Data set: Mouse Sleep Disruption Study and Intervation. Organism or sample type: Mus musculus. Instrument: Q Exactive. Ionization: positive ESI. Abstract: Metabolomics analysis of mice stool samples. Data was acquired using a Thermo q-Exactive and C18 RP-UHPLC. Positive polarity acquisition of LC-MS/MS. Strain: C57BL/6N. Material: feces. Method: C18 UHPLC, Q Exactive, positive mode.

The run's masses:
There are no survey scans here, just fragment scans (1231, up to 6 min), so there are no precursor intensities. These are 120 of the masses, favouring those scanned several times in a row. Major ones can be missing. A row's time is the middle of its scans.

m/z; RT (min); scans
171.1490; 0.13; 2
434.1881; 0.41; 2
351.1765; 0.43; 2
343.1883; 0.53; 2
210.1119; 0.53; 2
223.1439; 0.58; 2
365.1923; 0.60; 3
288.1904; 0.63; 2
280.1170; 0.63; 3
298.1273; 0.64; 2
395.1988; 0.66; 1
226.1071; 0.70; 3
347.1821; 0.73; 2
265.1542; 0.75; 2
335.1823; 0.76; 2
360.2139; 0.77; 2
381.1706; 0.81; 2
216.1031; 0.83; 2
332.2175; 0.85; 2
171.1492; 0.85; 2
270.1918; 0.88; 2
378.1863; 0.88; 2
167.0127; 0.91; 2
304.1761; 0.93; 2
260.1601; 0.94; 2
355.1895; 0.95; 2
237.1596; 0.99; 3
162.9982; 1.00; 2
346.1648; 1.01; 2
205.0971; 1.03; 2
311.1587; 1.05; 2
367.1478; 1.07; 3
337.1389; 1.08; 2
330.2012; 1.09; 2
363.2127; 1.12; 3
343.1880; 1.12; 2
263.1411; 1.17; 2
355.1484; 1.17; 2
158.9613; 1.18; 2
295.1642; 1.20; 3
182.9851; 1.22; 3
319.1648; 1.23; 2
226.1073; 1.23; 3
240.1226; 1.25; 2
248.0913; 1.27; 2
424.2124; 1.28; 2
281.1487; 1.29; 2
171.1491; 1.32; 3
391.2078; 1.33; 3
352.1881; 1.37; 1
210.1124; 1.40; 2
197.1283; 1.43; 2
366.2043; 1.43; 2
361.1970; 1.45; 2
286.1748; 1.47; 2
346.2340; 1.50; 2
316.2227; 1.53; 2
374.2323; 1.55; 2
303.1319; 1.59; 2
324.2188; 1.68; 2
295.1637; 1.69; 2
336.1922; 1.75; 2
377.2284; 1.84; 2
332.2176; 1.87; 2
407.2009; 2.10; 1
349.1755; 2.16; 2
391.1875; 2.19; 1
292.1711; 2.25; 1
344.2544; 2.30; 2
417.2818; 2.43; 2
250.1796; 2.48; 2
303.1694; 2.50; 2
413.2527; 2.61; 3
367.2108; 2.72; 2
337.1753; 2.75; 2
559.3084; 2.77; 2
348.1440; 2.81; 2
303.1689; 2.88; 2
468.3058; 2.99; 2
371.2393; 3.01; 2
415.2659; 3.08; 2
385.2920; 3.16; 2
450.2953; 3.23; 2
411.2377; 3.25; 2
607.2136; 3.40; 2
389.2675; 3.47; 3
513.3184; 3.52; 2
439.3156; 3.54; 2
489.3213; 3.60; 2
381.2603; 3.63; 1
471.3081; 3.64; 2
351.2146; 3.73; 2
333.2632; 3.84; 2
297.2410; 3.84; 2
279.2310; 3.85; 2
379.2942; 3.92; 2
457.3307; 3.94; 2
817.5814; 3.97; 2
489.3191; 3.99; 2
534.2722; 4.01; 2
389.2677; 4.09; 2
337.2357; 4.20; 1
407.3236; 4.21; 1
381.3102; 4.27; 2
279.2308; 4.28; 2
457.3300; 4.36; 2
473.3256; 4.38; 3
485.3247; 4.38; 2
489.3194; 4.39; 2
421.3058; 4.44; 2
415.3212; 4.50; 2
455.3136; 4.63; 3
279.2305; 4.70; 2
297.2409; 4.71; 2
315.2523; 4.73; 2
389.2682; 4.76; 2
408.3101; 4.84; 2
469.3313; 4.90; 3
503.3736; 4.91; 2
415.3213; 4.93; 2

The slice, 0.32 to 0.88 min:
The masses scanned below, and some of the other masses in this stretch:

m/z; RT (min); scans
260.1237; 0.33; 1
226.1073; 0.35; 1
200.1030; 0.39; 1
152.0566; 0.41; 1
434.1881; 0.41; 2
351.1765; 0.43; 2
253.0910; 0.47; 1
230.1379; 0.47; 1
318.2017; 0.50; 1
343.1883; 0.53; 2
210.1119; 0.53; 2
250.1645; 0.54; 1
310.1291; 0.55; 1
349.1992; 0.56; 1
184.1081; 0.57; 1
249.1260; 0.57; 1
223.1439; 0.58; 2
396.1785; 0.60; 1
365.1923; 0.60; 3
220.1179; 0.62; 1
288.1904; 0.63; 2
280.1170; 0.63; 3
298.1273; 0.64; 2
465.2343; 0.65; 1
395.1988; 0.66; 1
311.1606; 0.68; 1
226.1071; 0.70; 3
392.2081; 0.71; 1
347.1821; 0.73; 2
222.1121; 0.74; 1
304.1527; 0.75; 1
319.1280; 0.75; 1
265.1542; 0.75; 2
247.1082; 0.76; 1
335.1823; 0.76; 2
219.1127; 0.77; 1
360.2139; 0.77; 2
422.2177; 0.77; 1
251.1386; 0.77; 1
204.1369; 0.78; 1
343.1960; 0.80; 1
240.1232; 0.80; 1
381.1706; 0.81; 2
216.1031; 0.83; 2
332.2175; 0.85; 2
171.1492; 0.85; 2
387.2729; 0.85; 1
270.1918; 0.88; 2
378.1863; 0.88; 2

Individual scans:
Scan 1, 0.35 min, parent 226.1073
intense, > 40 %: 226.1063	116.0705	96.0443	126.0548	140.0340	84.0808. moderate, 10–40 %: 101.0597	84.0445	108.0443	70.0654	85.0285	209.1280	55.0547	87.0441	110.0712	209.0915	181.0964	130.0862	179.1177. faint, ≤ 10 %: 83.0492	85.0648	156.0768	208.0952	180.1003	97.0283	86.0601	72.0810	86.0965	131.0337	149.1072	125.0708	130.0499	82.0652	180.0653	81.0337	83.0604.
Ion formula C11H16NO4+; adduct and structure open. Confidence 1.00.
Peaks:
55.0547: C4H7+
70.0654: C4H8N+
72.0810: C4H10N+
81.0337: C5H5O+
82.0652: C5H8N+
83.0492: C5H7O+
84.0445: C4H6NO+
84.0808: C5H10N+
85.0285: C4H5O2+
85.0648: C5H9O+
86.0601: C4H8NO+
86.0965: C5H12N+
87.0441: C4H7O2+
96.0443: C5H6NO+
97.0283: C5H5O2+
101.0597: C5H9O2+
108.0443: C6H6NO+
116.0705: C5H10NO2+
126.0548: C6H8NO2+
130.0499: C5H8NO3+
131.0337: C5H7O4+
140.0340: C6H6NO3+
180.0653: C9H10NO3+
208.0952: C11H14NO3+
226.1063: precursor

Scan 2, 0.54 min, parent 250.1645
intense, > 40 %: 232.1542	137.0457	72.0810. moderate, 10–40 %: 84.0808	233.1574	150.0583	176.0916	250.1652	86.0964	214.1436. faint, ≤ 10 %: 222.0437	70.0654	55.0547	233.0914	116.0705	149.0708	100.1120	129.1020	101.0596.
C11H24NO5+; most likely C11H23NO5 as [M+H]+. No structure assigned. Confidence 0.90. Likely class: Organooxygen compounds.
Peaks:
55.0547: C4H7+
70.0654: C4H8N+
72.0810: C4H10N+
84.0808: C5H10N+
86.0964: C5H12N+
100.1120: C6H14N+
101.0596: C5H9O2+
116.0705: C5H10NO2+
176.0916: C7H14NO4+
214.1436: C11H20NO3+
232.1542: C11H22NO4+
250.1652: precursor
Ranked candidates for C11H23NO5 [M+H]+:
3-[butyl(methyl)amino]-6-(hydroxymethyl)oxane-2,4,5-triol, CCCCN(C)C1C(O)OC(CO)C(O)C1O 24%
3,4,5,6-tetrahydroxy-2-(pentylamino)hexanal, CCCCCNC(C=O)C(O)C(O)C(O)CO 11%
CCC(C)N(C)C1C(O)OC(CO)C(O)C1O 4%
something else 61%

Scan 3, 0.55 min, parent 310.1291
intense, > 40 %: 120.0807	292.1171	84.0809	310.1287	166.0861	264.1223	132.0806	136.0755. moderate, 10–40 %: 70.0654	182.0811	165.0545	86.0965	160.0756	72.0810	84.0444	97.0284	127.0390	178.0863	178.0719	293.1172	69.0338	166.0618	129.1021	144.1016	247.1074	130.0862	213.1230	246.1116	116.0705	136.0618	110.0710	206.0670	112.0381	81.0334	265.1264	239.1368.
Precursor ion composition C15H20NO6+; no structure assigned.
Peaks:
69.0338: C4H5O+
70.0654: C4H8N+
72.0810: C4H10N+
81.0334: C5H5O+
84.0444: C4H6NO+
84.0809: C5H10N+
86.0965: C5H12N+
97.0284: C5H5O2+
112.0381: C5H6NO2+
116.0705: C5H10NO2+
120.0807: C8H10N+
127.0390: C6H7O3+
132.0806: C9H10N+
136.0755: C8H10NO+
144.1016: C7H14NO2+
160.0756: C10H10NO+
165.0545: C9H9O3+
166.0618: C9H10O3+•
166.0861: C9H12NO2+
178.0719: C6H12NO5+
178.0863: C10H12NO2+
182.0811: C9H12NO3+
206.0670: C7H12NO6+
246.1116: C14H16NO3+
264.1223: C14H18NO4+
292.1171: C15H18NO5+
310.1287: precursor

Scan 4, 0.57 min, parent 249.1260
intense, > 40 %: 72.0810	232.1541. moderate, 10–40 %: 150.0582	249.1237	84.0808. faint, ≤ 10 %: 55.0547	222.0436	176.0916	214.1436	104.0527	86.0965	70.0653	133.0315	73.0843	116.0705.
C10H21N2O3S+; most likely C10H20N2O3S as [M+H]+. No structure assigned. Confidence 0.99. Likely class: Carboxylic acids and derivatives.
Peaks:
55.0547: C4H7+
70.0653: C4H8N+
72.0810: C4H10N+
84.0808: C5H10N+
86.0965: C5H12N+
104.0527: C4H10NS+
116.0705: C5H10NO2+
133.0315: C5H9O2S+
150.0582: C5H12NO2S+
249.1237: precursor
Ranked candidates for C10H20N2O3S [M+H]+:
CSCCC(NC(=O)C(N)C(C)C)C(=O)O 19%
something else 81%

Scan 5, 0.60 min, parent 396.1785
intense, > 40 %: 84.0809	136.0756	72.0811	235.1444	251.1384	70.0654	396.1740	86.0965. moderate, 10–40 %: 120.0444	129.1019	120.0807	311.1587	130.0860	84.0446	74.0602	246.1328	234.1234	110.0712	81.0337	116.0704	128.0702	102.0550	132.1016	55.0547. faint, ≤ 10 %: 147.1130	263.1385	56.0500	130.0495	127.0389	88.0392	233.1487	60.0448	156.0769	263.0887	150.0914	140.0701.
Small ions: 130.0495 C5H8NO3+, 120.0807 C8H10N+, 116.0704 C5H10NO2+, 102.0550 C4H8NO2+, 88.0392 C3H6NO2+, 86.0965 C5H12N+, 84.0809 C5H10N+, 84.0446 C4H6NO+, 74.0602 C3H8NO+, 72.0811 C4H10N+, 70.0654 C4H8N+, 60.0448 C2H6NO+, 56.0500 C3H6N+, 55.0547 C4H7+. Often a marker: 120.0807 (phenylalanine immonium), 86.0965 (leucine or isoleucine immonium), 84.0809 (lysine or pipecolate immonium); isomers are possible. Tentative formulas, best first: C15H30N3O7S+, score 0.12.

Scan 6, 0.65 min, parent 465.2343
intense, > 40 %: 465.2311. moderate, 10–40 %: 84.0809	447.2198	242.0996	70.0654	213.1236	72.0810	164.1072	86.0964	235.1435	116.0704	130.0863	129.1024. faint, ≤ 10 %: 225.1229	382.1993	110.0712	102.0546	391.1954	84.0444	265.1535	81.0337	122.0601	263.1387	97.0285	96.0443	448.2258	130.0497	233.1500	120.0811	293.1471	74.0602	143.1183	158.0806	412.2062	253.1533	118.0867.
Small ions: 143.1183 C7H15N2O+, 130.0497 C5H8NO3+, 120.0811 C8H10N+, 118.0867 C5H12NO2+, 116.0704 C5H10NO2+, 102.0546 C4H8NO2+, 86.0964 C5H12N+, 84.0809 C5H10N+, 84.0444 C4H6NO+, 74.0602 C3H8NO+, 72.0810 C4H10N+, 70.0654 C4H8N+. Often a marker: 86.0964 (leucine or isoleucine immonium), 84.0809 (lysine or pipecolate immonium), 70.0654 (proline immonium); isomers are possible.

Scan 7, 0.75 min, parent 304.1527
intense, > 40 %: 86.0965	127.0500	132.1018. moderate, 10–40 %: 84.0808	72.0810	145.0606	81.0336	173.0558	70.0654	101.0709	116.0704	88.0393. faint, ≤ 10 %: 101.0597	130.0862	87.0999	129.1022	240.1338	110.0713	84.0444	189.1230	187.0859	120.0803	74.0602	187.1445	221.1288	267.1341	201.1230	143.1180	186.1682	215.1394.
Small ions: 127.0500 C5H7N2O2+, 120.0803 C8H10N+, 116.0704 C5H10NO2+, 101.0709 C4H9N2O+, 88.0393 C3H6NO2+, 86.0965 C5H12N+, 84.0808 C5H10N+, 84.0444 C4H6NO+, 74.0602 C3H8NO+, 72.0810 C4H10N+, 70.0654 C4H8N+. Often a marker: 86.0965 (leucine or isoleucine immonium), 84.0808 (lysine or pipecolate immonium); isomers are possible.

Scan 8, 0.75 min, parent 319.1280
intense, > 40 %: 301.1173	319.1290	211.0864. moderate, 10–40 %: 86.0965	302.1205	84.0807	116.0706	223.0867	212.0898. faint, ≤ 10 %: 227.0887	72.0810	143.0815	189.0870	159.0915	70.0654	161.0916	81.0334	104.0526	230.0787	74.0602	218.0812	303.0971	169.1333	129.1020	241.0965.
C16H19N2O5+; most likely C16H18N2O5 as [M+H]+. No structure assigned. Confidence 0.78.
Peaks:
70.0654: C4H8N+
72.0810: C4H10N+
74.0602: C3H8NO+
81.0334: C5H5O+
84.0807: C5H10N+
86.0965: C5H12N+
116.0706: C5H10NO2+
129.1020: C6H13N2O+
143.0815: C6H11N2O2+
159.0915: C10H11N2+
161.0916: C6H13N2O3+
189.0870: C7H13N2O4+
211.0864: C13H11N2O+
218.0812: C12H12NO3+
223.0867: C14H11N2O+
241.0965: C14H13N2O2+
301.1173: C16H17N2O4+
303.0971: C15H15N2O5+
319.1290: precursor
Ranked candidates for C16H18N2O5 [M+H]+:
1-(9H-pyrido[3,4-b]indol-1-yl)pentane-1,2,3,4,5-pentol, OCC(O)C(O)C(O)C(O)c1nccc2c1[nH]c1ccccc12 (in silico) 11%
OCc1cc2c([nH]c3ccccc32)c(C(O)C(O)C(O)CO)n1 6%
1-(1H-perimidin-2-yl)pentane-1,2,3,4,5-pentol, OCC(O)C(O)C(O)C(O)C1=Nc2cccc3cccc(c23)N1 4%
something else 79%

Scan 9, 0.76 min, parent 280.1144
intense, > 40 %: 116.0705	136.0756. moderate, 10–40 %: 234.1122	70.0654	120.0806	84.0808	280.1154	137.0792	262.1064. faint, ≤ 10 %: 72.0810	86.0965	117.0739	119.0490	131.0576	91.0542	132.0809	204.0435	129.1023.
Small ions: 120.0806 C8H10N+, 116.0705 C5H10NO2+, 86.0965 C5H12N+, 84.0808 C5H10N+, 72.0810 C4H10N+, 70.0654 C4H8N+. Often a marker: 70.0654 (proline immonium); isomers are possible. Tentative formulas, best first: C9H18N3O7+, score 0.11.

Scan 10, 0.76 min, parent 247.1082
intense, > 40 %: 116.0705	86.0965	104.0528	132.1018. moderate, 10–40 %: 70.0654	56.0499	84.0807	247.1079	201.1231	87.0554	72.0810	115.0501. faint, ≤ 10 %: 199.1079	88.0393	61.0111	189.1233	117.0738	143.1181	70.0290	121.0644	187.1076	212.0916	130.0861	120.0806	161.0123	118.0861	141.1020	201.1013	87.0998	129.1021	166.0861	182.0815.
Tentative composition C13H15N2O3+. A better scan would help confirm this.

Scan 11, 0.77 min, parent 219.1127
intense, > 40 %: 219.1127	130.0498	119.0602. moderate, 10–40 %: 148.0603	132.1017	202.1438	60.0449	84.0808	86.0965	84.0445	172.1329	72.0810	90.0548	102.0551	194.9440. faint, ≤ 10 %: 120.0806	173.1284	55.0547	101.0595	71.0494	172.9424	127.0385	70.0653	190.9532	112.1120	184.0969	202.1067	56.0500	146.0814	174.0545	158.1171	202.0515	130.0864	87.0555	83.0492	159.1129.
Tentative composition C12H15N2O2+. Possibly formed in the source.

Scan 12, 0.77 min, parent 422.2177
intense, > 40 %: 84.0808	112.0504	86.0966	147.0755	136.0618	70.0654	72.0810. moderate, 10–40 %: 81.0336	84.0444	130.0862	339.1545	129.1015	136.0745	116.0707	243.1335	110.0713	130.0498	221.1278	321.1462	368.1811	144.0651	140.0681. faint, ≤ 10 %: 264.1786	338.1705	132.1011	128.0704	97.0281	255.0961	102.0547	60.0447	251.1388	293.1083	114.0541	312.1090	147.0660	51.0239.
Small ions: 147.0755 C5H11N2O3+, 144.0651 C6H10NO3+, 130.0498 C5H8NO3+, 116.0707 C5H10NO2+, 114.0541 C5H8NO2+, 102.0547 C4H8NO2+, 86.0966 C5H12N+, 84.0808 C5H10N+, 84.0444 C4H6NO+, 72.0810 C4H10N+, 70.0654 C4H8N+, 60.0447 C2H6NO+, 51.0239 C4H3+. Often a marker: 86.0966 (leucine or isoleucine immonium), 84.0808 (lysine or pipecolate immonium), 84.0444 (glutamate or glutamine fragment); isomers are possible. Tentative formulas, best first: C23H28N5O3+, score 0.27.

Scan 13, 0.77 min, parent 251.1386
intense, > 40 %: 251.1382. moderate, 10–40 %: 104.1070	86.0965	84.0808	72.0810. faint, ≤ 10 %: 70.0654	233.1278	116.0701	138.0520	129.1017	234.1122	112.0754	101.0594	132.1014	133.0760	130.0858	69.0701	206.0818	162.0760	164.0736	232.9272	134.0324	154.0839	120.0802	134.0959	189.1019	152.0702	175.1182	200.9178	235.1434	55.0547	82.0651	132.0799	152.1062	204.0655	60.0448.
Tentative composition C13H19N2O3+. Another ion of the same compound would help confirm this. Confidence 0.70.
Peaks:
55.0547: C4H7+
60.0448: C2H6NO+
69.0701: C5H9+
70.0654: C4H8N+
72.0810: C4H10N+
82.0651: C5H8N+
84.0808: C5H10N+
86.0965: C5H12N+
101.0594: C5H9O2+
104.1070: C5H14NO+
112.0754: C6H10NO+
116.0701: C5H10NO2+
120.0802: C8H10N+
129.1017: C6H13N2O+
132.0799: C9H10N+
132.1014: C6H14NO2+
133.0760: C8H9N2+
134.0959: C9H12N+
152.0702: C8H10NO2+
152.1062: C9H14NO+
189.1019: C11H13N2O+
206.0818: C11H12NO3+
233.1278: C13H17N2O2+
234.1122: C13H16NO3+
251.1382: precursor

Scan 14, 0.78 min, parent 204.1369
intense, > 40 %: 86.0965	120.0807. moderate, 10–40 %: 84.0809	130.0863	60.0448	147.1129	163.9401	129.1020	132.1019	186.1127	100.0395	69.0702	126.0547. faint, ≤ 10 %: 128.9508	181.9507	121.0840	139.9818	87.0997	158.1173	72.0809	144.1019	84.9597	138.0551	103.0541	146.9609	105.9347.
Small ions: 120.0807 C8H10N+, 103.0541 C8H7+, 86.0965 C5H12N+, 84.0809 C5H10N+, 72.0809 C4H10N+, 69.0702 C5H9+, 60.0448 C2H6NO+. Often a marker: 120.0807 (phenylalanine immonium), 86.0965 (leucine or isoleucine immonium), 84.0809 (lysine or pipecolate immonium); isomers are possible. Tentative formulas, best first: C13H18NO+, score 0.19.

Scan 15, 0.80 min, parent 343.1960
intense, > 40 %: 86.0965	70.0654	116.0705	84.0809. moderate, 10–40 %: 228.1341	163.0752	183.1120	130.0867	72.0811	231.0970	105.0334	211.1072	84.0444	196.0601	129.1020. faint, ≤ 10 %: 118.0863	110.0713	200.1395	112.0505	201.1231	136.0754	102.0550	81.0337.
Tentatively Leu-Asn-Pro, CC(C)CC(N)C(=O)NC(CC(N)=O)C(=O)N1CCCC1C(=O)O or a related isomer (C15H26N4O5, [M+H]+). Confidence 0.51.
Peaks:
70.0654: C4H8N+
72.0811: C4H10N+
81.0337: C5H5O+
84.0444: C4H6NO+
84.0809: C5H10N+
86.0965: C5H12N+
102.0550: C4H8NO2+
105.0334: C7H5O+
110.0713: C5H8N3+
112.0505: C4H6N3O+
116.0705: C5H10NO2+
118.0863: C5H12NO2+
129.1020: C6H13N2O+
136.0754: C8H10NO+
163.0752: C10H11O2+
183.1120: C9H15N2O2+
196.0601: C9H10NO4+
200.1395: C9H18N3O2+
201.1231: C9H17N2O3+
211.1072: C10H15N2O3+
228.1341: C10H18N3O3+
231.0970: C9H15N2O5+
Ranked candidates for C15H26N4O5 [M+H]+:
Leu-Asn-Pro, CC(C)CC(N)C(=O)NC(CC(N)=O)C(=O)N1CCCC1C(=O)O 12%
Ile-Asn-Pro, CCC(C)C(N)C(=O)NC(CC(N)=O)C(=O)N1CCCC1C(=O)O 6%
something else 82%

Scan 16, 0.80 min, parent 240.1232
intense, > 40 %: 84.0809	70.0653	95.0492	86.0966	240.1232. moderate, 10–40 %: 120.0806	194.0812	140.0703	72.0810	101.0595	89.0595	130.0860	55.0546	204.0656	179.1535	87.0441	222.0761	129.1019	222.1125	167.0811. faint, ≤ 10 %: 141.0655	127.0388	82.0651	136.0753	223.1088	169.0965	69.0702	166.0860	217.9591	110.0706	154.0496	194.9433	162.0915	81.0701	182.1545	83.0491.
Tentative composition C12H18NO4+. Another ion of the same compound would help confirm this. Confidence 0.62.
Peaks:
55.0546: C4H7+
69.0702: C5H9+
70.0653: C4H8N+
72.0810: C4H10N+
81.0701: C6H9+
82.0651: C5H8N+
83.0491: C5H7O+
84.0809: C5H10N+
86.0966: C5H12N+
87.0441: C4H7O2+
89.0595: C4H9O2+
95.0492: C6H7O+
101.0595: C5H9O2+
120.0806: C8H10N+
127.0388: C6H7O3+
136.0753: C8H10NO+
140.0703: C7H10NO2+
154.0496: C7H8NO3+
162.0915: C10H12NO+
166.0860: C9H12NO2+
194.0812: C10H12NO3+
222.1125: C12H16NO3+
240.1232: precursor

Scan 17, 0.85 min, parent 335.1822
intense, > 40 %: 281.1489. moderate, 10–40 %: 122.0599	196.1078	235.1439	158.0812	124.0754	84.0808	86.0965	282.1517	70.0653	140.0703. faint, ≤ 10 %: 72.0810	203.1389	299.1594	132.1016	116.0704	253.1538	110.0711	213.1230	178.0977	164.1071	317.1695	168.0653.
C14H27N2O7+; most likely C14H26N2O7 as [M+H]+. No structure assigned. Confidence 0.72.
Peaks:
70.0653: C4H8N+
72.0810: C4H10N+
84.0808: C5H10N+
86.0965: C5H12N+
116.0704: C5H10NO2+
122.0599: C7H8NO+
124.0754: C7H10NO+
132.1016: C6H14NO2+
140.0703: C7H10NO2+
158.0812: C7H12NO3+
164.1071: C10H14NO+
168.0653: C8H10NO3+
203.1389: C9H19N2O3+
213.1230: C10H17N2O3+
235.1439: C13H19N2O2+
253.1538: C13H21N2O3+
281.1489: C14H21N2O4+
299.1594: C14H23N2O5+
317.1695: C14H25N2O6+

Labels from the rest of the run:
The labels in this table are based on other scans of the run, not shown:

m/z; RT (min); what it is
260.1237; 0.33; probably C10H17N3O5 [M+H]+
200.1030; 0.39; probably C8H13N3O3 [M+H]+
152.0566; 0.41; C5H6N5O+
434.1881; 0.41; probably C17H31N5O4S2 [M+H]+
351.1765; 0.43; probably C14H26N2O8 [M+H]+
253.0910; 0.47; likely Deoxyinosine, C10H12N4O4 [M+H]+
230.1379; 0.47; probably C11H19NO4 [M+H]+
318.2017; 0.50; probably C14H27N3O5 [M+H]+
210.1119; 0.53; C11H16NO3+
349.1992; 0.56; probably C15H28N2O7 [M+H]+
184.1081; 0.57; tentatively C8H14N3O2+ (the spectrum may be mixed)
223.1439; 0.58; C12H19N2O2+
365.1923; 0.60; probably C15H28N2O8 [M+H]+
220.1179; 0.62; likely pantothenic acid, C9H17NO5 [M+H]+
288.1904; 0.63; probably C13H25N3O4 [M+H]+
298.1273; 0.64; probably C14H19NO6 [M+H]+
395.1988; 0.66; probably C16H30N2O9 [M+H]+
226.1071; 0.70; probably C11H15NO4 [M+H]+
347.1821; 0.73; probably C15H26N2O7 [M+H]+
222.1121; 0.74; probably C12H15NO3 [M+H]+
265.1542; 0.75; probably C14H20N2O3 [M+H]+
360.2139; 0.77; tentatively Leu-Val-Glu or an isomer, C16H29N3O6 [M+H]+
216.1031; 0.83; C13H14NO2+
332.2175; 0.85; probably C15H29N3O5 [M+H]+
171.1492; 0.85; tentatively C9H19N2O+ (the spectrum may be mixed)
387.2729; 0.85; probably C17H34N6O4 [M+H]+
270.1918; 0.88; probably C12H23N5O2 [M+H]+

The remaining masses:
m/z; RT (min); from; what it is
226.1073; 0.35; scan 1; C11H16NO4+
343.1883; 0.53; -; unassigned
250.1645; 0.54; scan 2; probably C11H23NO5 [M+H]+
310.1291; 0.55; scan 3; C15H20NO6+
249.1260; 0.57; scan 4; probably C10H20N2O3S [M+H]+
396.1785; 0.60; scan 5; unassigned
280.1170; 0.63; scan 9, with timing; probably [M+H-H2O]+ of the molecule that gives 298.1273 (C14H19NO6)
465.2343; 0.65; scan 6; unassigned
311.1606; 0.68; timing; probably [M+H-2H2O]+ of the molecule that gives 347.1821 (C15H26N2O7)
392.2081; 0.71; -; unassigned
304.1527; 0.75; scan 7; unassigned
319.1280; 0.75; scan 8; probably C16H18N2O5 [M+H]+
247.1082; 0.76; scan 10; tentatively C13H15N2O3+
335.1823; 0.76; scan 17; probably C14H26N2O7 [M+H]+
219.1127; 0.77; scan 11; tentatively C12H15N2O2+
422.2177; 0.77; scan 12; unassigned
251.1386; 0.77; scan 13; tentatively C13H19N2O3+
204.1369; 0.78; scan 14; unassigned
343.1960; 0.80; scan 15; tentatively Leu-Asn-Pro or an isomer, C15H26N4O5 [M+H]+
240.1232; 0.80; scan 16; tentatively C12H18NO4+
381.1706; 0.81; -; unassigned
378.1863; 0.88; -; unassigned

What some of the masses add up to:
- At 0.64 min, 2 masses probably come from one molecule, C14H19NO6: 298.1273 [M+H]+ and 280.1170 [M+H-H2O]+.
- At 0.73 min, 2 masses probably come from one molecule, C15H26N2O7: 347.1821 [M+H]+ and 311.1606 [M+H-2H2O]+.